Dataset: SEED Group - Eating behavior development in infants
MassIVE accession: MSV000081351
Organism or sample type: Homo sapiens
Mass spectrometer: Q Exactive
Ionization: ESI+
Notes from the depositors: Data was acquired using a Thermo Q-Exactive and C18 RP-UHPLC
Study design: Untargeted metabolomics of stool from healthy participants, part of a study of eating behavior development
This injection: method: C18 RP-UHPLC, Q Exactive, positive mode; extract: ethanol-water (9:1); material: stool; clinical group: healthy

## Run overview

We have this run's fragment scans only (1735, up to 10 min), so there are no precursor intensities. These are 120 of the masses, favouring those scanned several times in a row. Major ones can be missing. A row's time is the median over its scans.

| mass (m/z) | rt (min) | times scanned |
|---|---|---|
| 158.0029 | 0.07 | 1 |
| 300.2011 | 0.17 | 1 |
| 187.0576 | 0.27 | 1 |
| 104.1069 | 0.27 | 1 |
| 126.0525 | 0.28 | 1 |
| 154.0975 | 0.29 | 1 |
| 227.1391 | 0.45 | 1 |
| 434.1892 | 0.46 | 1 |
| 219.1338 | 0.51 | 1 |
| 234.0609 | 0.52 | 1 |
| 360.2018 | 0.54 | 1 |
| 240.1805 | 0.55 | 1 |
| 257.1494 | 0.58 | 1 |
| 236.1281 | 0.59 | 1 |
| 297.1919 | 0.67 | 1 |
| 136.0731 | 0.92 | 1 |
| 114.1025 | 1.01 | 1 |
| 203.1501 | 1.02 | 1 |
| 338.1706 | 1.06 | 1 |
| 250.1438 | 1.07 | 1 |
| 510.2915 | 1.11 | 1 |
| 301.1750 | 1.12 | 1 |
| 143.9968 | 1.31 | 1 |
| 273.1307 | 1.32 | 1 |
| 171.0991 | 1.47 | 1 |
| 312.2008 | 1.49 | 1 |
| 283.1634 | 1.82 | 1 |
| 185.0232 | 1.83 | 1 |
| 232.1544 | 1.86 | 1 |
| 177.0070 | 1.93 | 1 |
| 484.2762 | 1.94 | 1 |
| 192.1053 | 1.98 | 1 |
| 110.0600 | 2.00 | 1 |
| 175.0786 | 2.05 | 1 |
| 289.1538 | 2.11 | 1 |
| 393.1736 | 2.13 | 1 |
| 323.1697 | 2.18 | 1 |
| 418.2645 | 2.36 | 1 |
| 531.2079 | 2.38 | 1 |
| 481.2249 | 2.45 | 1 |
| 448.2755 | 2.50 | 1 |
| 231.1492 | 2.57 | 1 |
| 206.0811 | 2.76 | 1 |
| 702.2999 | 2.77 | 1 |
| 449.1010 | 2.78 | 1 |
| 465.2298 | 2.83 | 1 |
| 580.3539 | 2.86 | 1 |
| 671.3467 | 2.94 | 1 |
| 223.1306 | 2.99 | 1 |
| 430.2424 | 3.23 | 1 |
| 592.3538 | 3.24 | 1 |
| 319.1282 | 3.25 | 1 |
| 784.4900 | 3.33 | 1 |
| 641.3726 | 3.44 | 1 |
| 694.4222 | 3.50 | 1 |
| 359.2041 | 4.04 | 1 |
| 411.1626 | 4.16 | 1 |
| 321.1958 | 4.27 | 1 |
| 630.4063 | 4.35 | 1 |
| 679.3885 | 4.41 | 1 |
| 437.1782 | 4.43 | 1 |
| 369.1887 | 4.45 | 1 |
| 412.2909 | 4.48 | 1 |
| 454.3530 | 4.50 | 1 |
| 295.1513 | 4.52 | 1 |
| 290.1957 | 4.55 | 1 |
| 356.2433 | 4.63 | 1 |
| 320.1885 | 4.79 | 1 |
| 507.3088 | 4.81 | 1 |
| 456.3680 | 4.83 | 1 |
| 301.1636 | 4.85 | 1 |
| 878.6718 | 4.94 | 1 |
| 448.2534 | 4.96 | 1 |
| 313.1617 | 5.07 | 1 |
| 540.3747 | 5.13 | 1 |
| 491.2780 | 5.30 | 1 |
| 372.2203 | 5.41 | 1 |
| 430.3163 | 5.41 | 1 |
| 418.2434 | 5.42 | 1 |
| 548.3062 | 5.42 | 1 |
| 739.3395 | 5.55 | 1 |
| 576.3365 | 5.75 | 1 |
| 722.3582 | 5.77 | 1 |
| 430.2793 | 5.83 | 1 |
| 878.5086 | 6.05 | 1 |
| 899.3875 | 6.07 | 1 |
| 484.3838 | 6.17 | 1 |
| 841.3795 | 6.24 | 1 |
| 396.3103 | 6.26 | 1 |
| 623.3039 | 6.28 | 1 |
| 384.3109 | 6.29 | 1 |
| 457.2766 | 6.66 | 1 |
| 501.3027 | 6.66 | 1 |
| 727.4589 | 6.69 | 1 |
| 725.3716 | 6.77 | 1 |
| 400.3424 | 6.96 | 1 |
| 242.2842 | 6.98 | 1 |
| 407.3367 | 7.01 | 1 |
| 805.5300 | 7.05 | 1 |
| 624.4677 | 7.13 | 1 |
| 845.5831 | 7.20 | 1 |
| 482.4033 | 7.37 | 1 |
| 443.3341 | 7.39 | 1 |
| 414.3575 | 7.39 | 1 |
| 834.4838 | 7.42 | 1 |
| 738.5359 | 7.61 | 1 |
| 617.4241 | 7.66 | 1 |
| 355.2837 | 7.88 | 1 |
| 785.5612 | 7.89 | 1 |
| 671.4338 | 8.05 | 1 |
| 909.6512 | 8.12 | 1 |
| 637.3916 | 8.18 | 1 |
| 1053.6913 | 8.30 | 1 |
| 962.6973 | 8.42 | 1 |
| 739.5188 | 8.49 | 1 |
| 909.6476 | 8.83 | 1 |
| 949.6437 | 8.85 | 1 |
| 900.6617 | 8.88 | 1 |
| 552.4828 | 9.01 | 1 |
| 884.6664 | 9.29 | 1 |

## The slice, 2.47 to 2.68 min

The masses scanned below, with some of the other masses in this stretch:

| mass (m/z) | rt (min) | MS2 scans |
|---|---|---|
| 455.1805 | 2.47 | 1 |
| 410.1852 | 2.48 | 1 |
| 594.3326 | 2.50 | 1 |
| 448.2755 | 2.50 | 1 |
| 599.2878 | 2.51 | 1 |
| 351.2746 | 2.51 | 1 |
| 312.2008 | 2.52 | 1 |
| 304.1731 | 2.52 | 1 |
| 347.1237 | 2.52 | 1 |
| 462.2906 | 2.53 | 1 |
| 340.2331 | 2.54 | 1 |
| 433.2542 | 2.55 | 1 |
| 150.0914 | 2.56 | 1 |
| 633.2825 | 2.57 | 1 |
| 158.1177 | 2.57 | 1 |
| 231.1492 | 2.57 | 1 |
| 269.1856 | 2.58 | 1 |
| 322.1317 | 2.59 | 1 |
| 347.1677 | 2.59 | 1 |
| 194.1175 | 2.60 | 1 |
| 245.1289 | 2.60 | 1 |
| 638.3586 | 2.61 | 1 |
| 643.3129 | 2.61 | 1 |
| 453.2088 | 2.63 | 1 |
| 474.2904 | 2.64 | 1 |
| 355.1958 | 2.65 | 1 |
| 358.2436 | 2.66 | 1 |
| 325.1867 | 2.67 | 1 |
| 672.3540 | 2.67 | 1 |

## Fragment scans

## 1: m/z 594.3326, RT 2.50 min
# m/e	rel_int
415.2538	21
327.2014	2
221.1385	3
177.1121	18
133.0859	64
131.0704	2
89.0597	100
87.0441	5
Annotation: Likely formula C24H48O15 ([M+NH4]+, ion C24H52NO15+). Class: Organooxygen compounds.
Annotated peaks:
- m/z 87.0441 C4H7O2+
- m/z 89.0597 C4H9O2+
- m/z 177.1121 C8H17O4+
- m/z 415.2538 C18H39O10+
Chance of each structure for C24H48O15 [M+NH4]+:
- OCCOCCOCCOCCOCCOCCOCCOCCOCCOC1OC(CO)C(O)C(O)C1O (in silico) (21%)
- other (79%)

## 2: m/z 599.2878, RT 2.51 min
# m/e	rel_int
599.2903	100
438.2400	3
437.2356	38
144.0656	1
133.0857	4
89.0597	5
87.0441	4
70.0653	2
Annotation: Appears at about the same time as scan 1, and the two masses fit one molecule, C24H48O15, as [M+NH4]+ there and [M+Na]+ here. The ion is then C24H48NaO15+.
Annotated peaks:
- m/z 87.0441 C4H7O2+
- m/z 89.0597 C4H9O2+
- m/z 437.2356 C18H38NaO10+
- m/z 599.2903 C24H48NaO15+ (precursor)

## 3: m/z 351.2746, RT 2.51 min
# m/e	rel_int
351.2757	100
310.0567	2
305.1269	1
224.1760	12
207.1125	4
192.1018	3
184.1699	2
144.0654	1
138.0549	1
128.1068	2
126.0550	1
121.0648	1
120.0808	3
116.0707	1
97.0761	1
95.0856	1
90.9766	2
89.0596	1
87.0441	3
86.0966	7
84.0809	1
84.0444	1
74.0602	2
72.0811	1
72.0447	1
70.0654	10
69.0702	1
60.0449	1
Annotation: Fragments with one fitting formula: 144.0654 C6H10NO3+, 138.0549 C7H8NO2+, 126.0550 C6H8NO2+, 120.0808 C8H10N+, 116.0707 C5H10NO2+, 97.0761 C5H9N2+, 95.0856 C7H11+, 89.0596 C4H9O2+, 87.0441 C4H7O2+, 86.0966 C5H12N+, 84.0809 C5H10N+, 84.0444 C4H6NO+, 74.0602 C3H8NO+, 72.0811 C4H10N+, 72.0447 C3H6NO+, 70.0654 C4H8N+, 69.0702 C5H9+, 60.0449 C2H6NO+. Ranked ion formulas (unconfirmed): C19H35N4O2+, score 0.18. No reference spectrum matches.

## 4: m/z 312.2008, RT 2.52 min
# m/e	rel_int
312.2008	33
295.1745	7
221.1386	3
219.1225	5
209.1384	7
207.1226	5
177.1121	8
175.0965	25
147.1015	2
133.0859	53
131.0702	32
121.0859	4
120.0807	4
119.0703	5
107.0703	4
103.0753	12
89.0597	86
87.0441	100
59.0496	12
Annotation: Likely formula C13H26O7 ([M+NH4]+, ion C13H30NO7+).
Annotated peaks:
- m/z 59.0496 C3H7O+
- m/z 87.0441 C4H7O2+
- m/z 89.0597 C4H9O2+
- m/z 103.0753 C5H11O2+
- m/z 119.0703 C5H11O3+
- m/z 121.0859 C5H13O3+
- m/z 131.0702 C6H11O3+
- m/z 177.1121 C8H17O4+
- m/z 207.1226 C9H19O5+
- m/z 209.1384 C9H21O5+
- m/z 219.1225 C10H19O5+
- m/z 295.1745 C13H27O7+
- m/z 312.2008 C13H30NO7+ (precursor)
Chance of each structure for C13H26O7 [M+NH4]+:
- COCCOCCOCCOCCOCCC(=O)OC (29%)
- OCCOCCOCCOCCOCCOCC1CO1 (4%)
- COCCOCCOCCOCCOCCOCC=O (4%)
- other (63%)

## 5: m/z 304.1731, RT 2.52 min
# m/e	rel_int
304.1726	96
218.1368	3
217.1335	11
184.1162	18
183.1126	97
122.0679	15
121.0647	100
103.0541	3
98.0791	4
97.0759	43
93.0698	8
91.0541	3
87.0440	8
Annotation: Fragments with one fitting formula: 97.0759 C5H9N2+, 93.0698 C7H9+, 87.0440 C4H7O2+. Formula: undetermined. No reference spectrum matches.

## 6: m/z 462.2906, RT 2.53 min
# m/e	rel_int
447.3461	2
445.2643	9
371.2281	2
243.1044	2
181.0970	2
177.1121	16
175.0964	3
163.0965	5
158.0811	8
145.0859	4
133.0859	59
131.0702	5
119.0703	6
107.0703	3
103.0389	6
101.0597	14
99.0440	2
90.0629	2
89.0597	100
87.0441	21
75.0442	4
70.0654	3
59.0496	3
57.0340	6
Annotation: Likely formula C19H40O11 ([M+NH4]+, ion C19H44NO11+).
Annotated peaks:
- m/z 57.0340 C3H5O+
- m/z 75.0442 C3H7O2+
- m/z 87.0441 C4H7O2+
- m/z 89.0597 C4H9O2+
- m/z 101.0597 C5H9O2+
- m/z 103.0389 C4H7O3+
- m/z 119.0703 C5H11O3+
- m/z 131.0702 C6H11O3+
- m/z 158.0811 C7H12NO3+
- m/z 163.0965 C7H15O4+
- m/z 177.1121 C8H17O4+
- m/z 445.2643 C19H41O11+
Chance of each structure for C19H40O11 [M+NH4]+:
- OCCOCCOCCOCCOCCOCCOCCOCCOCC(O)CO (in silico) (8%)
- OCCOCCOCCOCCOCCOCCOCCOCCOCCOCO (3%)
- other (89%)

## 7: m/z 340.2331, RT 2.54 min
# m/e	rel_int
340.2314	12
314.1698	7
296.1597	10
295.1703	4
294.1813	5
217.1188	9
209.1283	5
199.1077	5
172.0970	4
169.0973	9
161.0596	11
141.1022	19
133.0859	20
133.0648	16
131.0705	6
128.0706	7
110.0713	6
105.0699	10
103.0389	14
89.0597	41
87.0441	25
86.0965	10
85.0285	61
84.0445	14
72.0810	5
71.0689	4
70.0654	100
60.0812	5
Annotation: Tentative composition C15H34NO7+. Another ion of the same compound would help confirm this.
Annotated peaks:
- m/z 60.0812 C3H10N+
- m/z 70.0654 C4H8N+
- m/z 72.0810 C4H10N+
- m/z 84.0445 C4H6NO+
- m/z 85.0285 C4H5O2+
- m/z 86.0965 C5H12N+
- m/z 87.0441 C4H7O2+
- m/z 89.0597 C4H9O2+
- m/z 103.0389 C4H7O3+
- m/z 105.0699 C8H9+
- m/z 128.0706 C6H10NO2+
- m/z 131.0705 C6H11O3+
- m/z 133.0648 C9H9O+
- m/z 161.0596 C10H9O2+
- m/z 172.0970 C8H14NO3+
- m/z 340.2314 C15H34NO7+ (precursor)

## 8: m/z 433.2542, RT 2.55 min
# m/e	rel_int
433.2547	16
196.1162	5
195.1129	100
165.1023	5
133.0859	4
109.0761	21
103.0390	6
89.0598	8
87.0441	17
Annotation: Tentative composition C20H37N2O8+. Another ion of the same compound would help confirm this.
Annotated peaks:
- m/z 87.0441 C4H7O2+
- m/z 89.0598 C4H9O2+
- m/z 103.0390 C4H7O3+
- m/z 109.0761 C6H9N2+
- m/z 165.1023 C9H13N2O+
- m/z 195.1129 C10H15N2O2+
- m/z 433.2547 C20H37N2O8+ (precursor)

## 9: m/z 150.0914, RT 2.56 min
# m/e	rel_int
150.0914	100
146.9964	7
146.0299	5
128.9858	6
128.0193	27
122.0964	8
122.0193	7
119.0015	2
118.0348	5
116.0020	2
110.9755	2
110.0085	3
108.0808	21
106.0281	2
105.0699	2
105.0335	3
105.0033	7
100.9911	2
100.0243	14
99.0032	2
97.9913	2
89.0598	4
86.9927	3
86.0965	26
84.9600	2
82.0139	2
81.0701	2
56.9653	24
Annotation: Tentative composition C9H12NO+.

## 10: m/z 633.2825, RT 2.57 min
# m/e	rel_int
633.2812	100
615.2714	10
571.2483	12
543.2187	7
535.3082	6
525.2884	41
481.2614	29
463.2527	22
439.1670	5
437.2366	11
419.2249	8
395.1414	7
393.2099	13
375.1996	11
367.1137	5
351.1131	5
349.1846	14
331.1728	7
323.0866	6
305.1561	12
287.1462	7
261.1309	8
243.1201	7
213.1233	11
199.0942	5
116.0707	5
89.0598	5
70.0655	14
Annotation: Losses from the precursor: H2O to 615.2714, H3PO4 to 535.3082. Fragments with one fitting formula: 116.0707 C5H10NO2+, 89.0598 C4H9O2+, 70.0655 C4H8N+. Ranked ion formulas (unconfirmed): C32H45N2O9S+, score 0.14. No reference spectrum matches.

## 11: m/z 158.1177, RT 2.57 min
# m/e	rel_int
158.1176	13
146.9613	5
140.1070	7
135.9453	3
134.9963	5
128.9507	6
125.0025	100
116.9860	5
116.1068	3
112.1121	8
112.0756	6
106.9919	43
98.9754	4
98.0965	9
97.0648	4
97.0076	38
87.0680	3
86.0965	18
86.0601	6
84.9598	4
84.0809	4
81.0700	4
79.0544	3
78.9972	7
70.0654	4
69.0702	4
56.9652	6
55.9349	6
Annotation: Tentative composition C8H16NO2+. Some main peaks are unassigned, so the spectrum may be mixed.

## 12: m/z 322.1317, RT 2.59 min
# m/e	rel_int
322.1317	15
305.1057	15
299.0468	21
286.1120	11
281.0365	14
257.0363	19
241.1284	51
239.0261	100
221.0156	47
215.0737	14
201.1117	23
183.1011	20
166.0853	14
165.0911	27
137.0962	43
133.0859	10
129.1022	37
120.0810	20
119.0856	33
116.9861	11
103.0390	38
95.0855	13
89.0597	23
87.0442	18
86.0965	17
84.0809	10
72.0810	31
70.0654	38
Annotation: Likely formula C13H23NO6S ([M+H]+, ion C13H24NO6S+). Class: Carboxylic acids and derivatives. A better scan would help confirm this.
Annotated peaks:
- m/z 70.0654 C4H8N+
- m/z 72.0810 C4H10N+
- m/z 84.0809 C5H10N+
- m/z 86.0965 C5H12N+
- m/z 87.0442 C4H7O2+
- m/z 89.0597 C4H9O2+
- m/z 95.0855 C7H11+
- m/z 103.0390 C4H7O3+
- m/z 119.0856 C9H11+
- m/z 120.0810 C8H10N+
- m/z 137.0962 C9H13O+
- m/z 165.0911 C10H13O2+
- m/z 166.0853 C9H12NO2+
- m/z 183.1011 C10H15O3+
- m/z 201.1117 C10H17O4+
- m/z 215.0737 C10H15O3S+
- m/z 286.1120 C13H20NO4S+
- m/z 305.1057 C13H21O6S+
- m/z 322.1317 C13H24NO6S+ (precursor)
Chance of each structure for C13H23NO6S [M+H]+:
- NC(CSC(CCCCCCC(=O)O)CC(=O)O)C(=O)O (in silico) (12%)
- other (88%)

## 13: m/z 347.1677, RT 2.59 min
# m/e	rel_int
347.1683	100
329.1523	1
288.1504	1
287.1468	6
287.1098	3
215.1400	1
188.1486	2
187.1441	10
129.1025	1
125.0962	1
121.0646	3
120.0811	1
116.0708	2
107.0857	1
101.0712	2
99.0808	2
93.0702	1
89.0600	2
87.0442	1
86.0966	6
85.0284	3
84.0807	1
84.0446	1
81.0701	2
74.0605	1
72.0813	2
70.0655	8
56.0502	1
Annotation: Losses from the precursor: C2H4O2 to 287.1468. Fragments with one fitting formula: 129.1025 C6H13N2O+, 125.0962 C8H13O+, 120.0811 C8H10N+, 116.0708 C5H10NO2+, 107.0857 C8H11+, 101.0712 C4H9N2O+, 99.0808 C6H11O+, 93.0702 C7H9+, 89.0600 C4H9O2+, 87.0442 C4H7O2+, 86.0966 C5H12N+, 85.0284 C4H5O2+, 84.0807 C5H10N+, 84.0446 C4H6NO+, 81.0701 C6H9+, 74.0605 C3H8NO+, 72.0813 C4H10N+, 70.0655 C4H8N+, 56.0502 C3H6N+. Formula: undetermined. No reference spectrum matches.

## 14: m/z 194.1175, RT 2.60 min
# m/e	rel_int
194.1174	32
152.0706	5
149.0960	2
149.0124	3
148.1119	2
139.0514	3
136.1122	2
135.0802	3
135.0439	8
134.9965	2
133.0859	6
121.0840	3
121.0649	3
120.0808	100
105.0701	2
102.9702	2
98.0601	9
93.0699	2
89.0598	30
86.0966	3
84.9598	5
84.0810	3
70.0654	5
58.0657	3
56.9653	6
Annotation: Likely formula C11H15NO2 ([M+H]+, ion C11H16NO2+).
Annotated peaks:
- m/z 70.0654 C4H8N+
- m/z 98.0601 C5H8NO+
- m/z 120.0808 C8H10N+
- m/z 135.0439 C8H7O2+
- m/z 152.0706 C8H10NO2+
- m/z 194.1174 C11H16NO2+ (precursor)
Chance of each structure for C11H15NO2 [M+H]+:
- Ethyl L-phenylalanate, CCOC(=O)C(N)Cc1ccccc1 (28%)
- other (72%)

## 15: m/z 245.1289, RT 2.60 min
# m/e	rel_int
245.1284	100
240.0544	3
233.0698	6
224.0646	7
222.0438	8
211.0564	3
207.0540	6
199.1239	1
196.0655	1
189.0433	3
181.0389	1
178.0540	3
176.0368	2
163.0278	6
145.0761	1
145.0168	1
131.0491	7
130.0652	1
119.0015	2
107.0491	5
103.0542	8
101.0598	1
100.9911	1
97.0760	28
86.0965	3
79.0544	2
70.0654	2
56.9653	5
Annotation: Likely formula C14H16N2O2 ([M+H]+, ion C14H17N2O2+).
Annotated peaks:
- m/z 70.0654 C4H8N+
- m/z 79.0544 C6H7+
- m/z 86.0965 C5H12N+
- m/z 97.0760 C5H9N2+
- m/z 101.0598 C5H9O2+
- m/z 103.0542 C8H7+
- m/z 107.0491 C7H7O+
- m/z 131.0491 C9H7O+
- m/z 145.0761 C9H9N2+
- m/z 199.1239 C13H15N2+
- m/z 245.1284 C14H17N2O2+ (precursor)

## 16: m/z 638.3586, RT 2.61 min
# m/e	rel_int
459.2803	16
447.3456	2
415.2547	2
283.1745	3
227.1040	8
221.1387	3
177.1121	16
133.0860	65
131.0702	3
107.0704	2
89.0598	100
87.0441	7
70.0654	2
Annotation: Likely formula C26H52O16 ([M+NH4]+, ion C26H56NO16+). Class: Organooxygen compounds.
Annotated peaks:
- m/z 87.0441 C4H7O2+
- m/z 89.0598 C4H9O2+
- m/z 177.1121 C8H17O4+
- m/z 459.2803 C20H43O11+
Chance of each structure for C26H52O16 [M+NH4]+:
- OCCOCCOCCOCCOCCOCCOCCOCCOCCOCCOC1OC(CO)C(O)C(O)C1O (in silico) (18%)
- OCCOCCOCCOCCOCCOCCOCCOCCOCCOCCOCC1OC(O)C(O)C(O)C1O (4%)
- other (78%)

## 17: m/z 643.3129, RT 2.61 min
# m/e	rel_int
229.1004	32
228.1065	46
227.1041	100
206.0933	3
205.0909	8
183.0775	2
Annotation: Comes out with scan 16, and the two masses fit one molecule, C26H52O16, as [M+NH4]+ there and [M+Na]+ here. The ion is then C26H52NaO16+.
Annotated peaks:
- m/z 229.1004 C18H13+

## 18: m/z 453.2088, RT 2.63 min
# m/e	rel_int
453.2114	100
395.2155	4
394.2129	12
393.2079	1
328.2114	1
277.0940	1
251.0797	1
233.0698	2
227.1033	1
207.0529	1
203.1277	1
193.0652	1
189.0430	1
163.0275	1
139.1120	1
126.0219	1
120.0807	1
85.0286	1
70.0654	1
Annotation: Tentative composition C18H38KO10+. Another ion of the same compound would help confirm this.

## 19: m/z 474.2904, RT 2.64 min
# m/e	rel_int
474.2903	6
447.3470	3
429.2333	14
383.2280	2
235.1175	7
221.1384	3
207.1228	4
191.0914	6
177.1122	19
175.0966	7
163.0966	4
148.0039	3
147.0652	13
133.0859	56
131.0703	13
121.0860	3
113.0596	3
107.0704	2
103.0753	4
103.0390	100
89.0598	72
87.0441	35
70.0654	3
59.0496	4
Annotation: Likely formula C20H40O11 ([M+NH4]+, ion C20H44NO11+).
Annotated peaks:
- m/z 87.0441 C4H7O2+
- m/z 89.0598 C4H9O2+
- m/z 103.0390 C4H7O3+
- m/z 131.0703 C6H11O3+
- m/z 147.0652 C6H11O4+
- m/z 175.0966 C8H15O4+
- m/z 177.1122 C8H17O4+
- m/z 191.0914 C8H15O5+
- m/z 207.1228 C9H19O5+
- m/z 235.1175 C10H19O6+
- m/z 429.2333 C18H37O11+
- m/z 474.2903 C20H44NO11+ (precursor)
Chance of each structure for C20H40O11 [M+NH4]+:
- CCOC(=O)COCCOCCOCCOCCOCCOCCOCCOCCO (in silico) (19%)
- other (81%)

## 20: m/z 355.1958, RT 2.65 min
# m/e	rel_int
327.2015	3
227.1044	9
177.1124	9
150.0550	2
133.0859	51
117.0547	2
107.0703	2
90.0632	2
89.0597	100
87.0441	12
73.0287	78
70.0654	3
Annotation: Likely formula C15H30O9 ([M+H]+, ion C15H31O9+). Class: Carboxylic acids and derivatives.
Annotated peaks:
- m/z 73.0287 C3H5O2+
- m/z 87.0441 C4H7O2+
- m/z 89.0597 C4H9O2+
- m/z 177.1124 C8H17O4+
Chance of each structure for C15H30O9 [M+H]+:
- O=COCCOCCOCCOCCOCCOCCOCCO (in silico) (22%)
- other (78%)

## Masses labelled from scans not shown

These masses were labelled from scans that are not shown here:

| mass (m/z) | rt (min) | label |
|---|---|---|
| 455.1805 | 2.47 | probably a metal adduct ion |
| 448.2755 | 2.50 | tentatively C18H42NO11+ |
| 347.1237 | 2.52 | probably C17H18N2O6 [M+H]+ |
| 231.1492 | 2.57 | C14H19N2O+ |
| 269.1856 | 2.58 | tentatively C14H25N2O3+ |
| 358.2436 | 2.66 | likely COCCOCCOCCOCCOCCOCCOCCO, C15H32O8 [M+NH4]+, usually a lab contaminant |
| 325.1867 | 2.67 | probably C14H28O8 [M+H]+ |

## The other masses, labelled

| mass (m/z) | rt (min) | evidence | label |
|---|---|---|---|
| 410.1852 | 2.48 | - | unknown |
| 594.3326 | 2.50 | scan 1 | probably C24H48O15 [M+NH4]+, in a PEG-type series, so probably a contaminant |
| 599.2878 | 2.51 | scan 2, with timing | probably [M+Na]+ of the molecule that gives 594.3326 (C24H48O15), in a PEG-type series, so probably a contaminant |
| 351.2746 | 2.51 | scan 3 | unknown |
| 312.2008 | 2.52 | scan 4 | probably C13H26O7 [M+NH4]+ |
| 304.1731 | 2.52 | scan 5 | unknown |
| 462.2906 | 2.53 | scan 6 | probably C19H40O11 [M+NH4]+ |
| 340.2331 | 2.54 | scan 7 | tentatively C15H34NO7+ |
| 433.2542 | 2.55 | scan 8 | tentatively C20H37N2O8+ |
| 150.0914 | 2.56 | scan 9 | tentatively C9H12NO+ |
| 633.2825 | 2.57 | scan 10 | unknown |
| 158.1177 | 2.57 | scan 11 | tentatively C8H16NO2+ (the spectrum may be mixed) |
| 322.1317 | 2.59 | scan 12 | probably C13H23NO6S [M+H]+ |
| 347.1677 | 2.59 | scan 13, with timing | probably [M+Na]+ of the molecule that gives 325.1867 (C14H28O8) |
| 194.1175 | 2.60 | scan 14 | probably C11H15NO2 [M+H]+ |
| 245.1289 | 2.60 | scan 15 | probably C14H16N2O2 [M+H]+ |
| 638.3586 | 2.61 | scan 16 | probably C26H52O16 [M+NH4]+, in a PEG-type series, so probably a contaminant |
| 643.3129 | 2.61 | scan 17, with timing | probably [M+Na]+ of the molecule that gives 638.3586 (C26H52O16), in a PEG-type series, so probably a contaminant |
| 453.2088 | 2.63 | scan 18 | tentatively C18H38KO10+ |
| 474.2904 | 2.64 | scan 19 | probably C20H40O11 [M+NH4]+ |
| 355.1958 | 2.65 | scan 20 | probably C15H30O9 [M+H]+ |
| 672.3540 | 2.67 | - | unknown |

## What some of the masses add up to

- At 2.50 min, 2 masses probably come from one molecule, C24H48O15, in a PEG-type series, so probably a contaminant: 594.3326 [M+NH4]+ and 599.2878 [M+Na]+.
- At 2.61 min, 2 masses probably come from one molecule, C26H52O16, in a PEG-type series, so probably a contaminant: 638.3586 [M+NH4]+ and 643.3129 [M+Na]+.
- At 2.67 min, 2 masses probably come from one molecule, C14H28O8: 325.1867 [M+H]+ and 347.1677 [M+Na]+.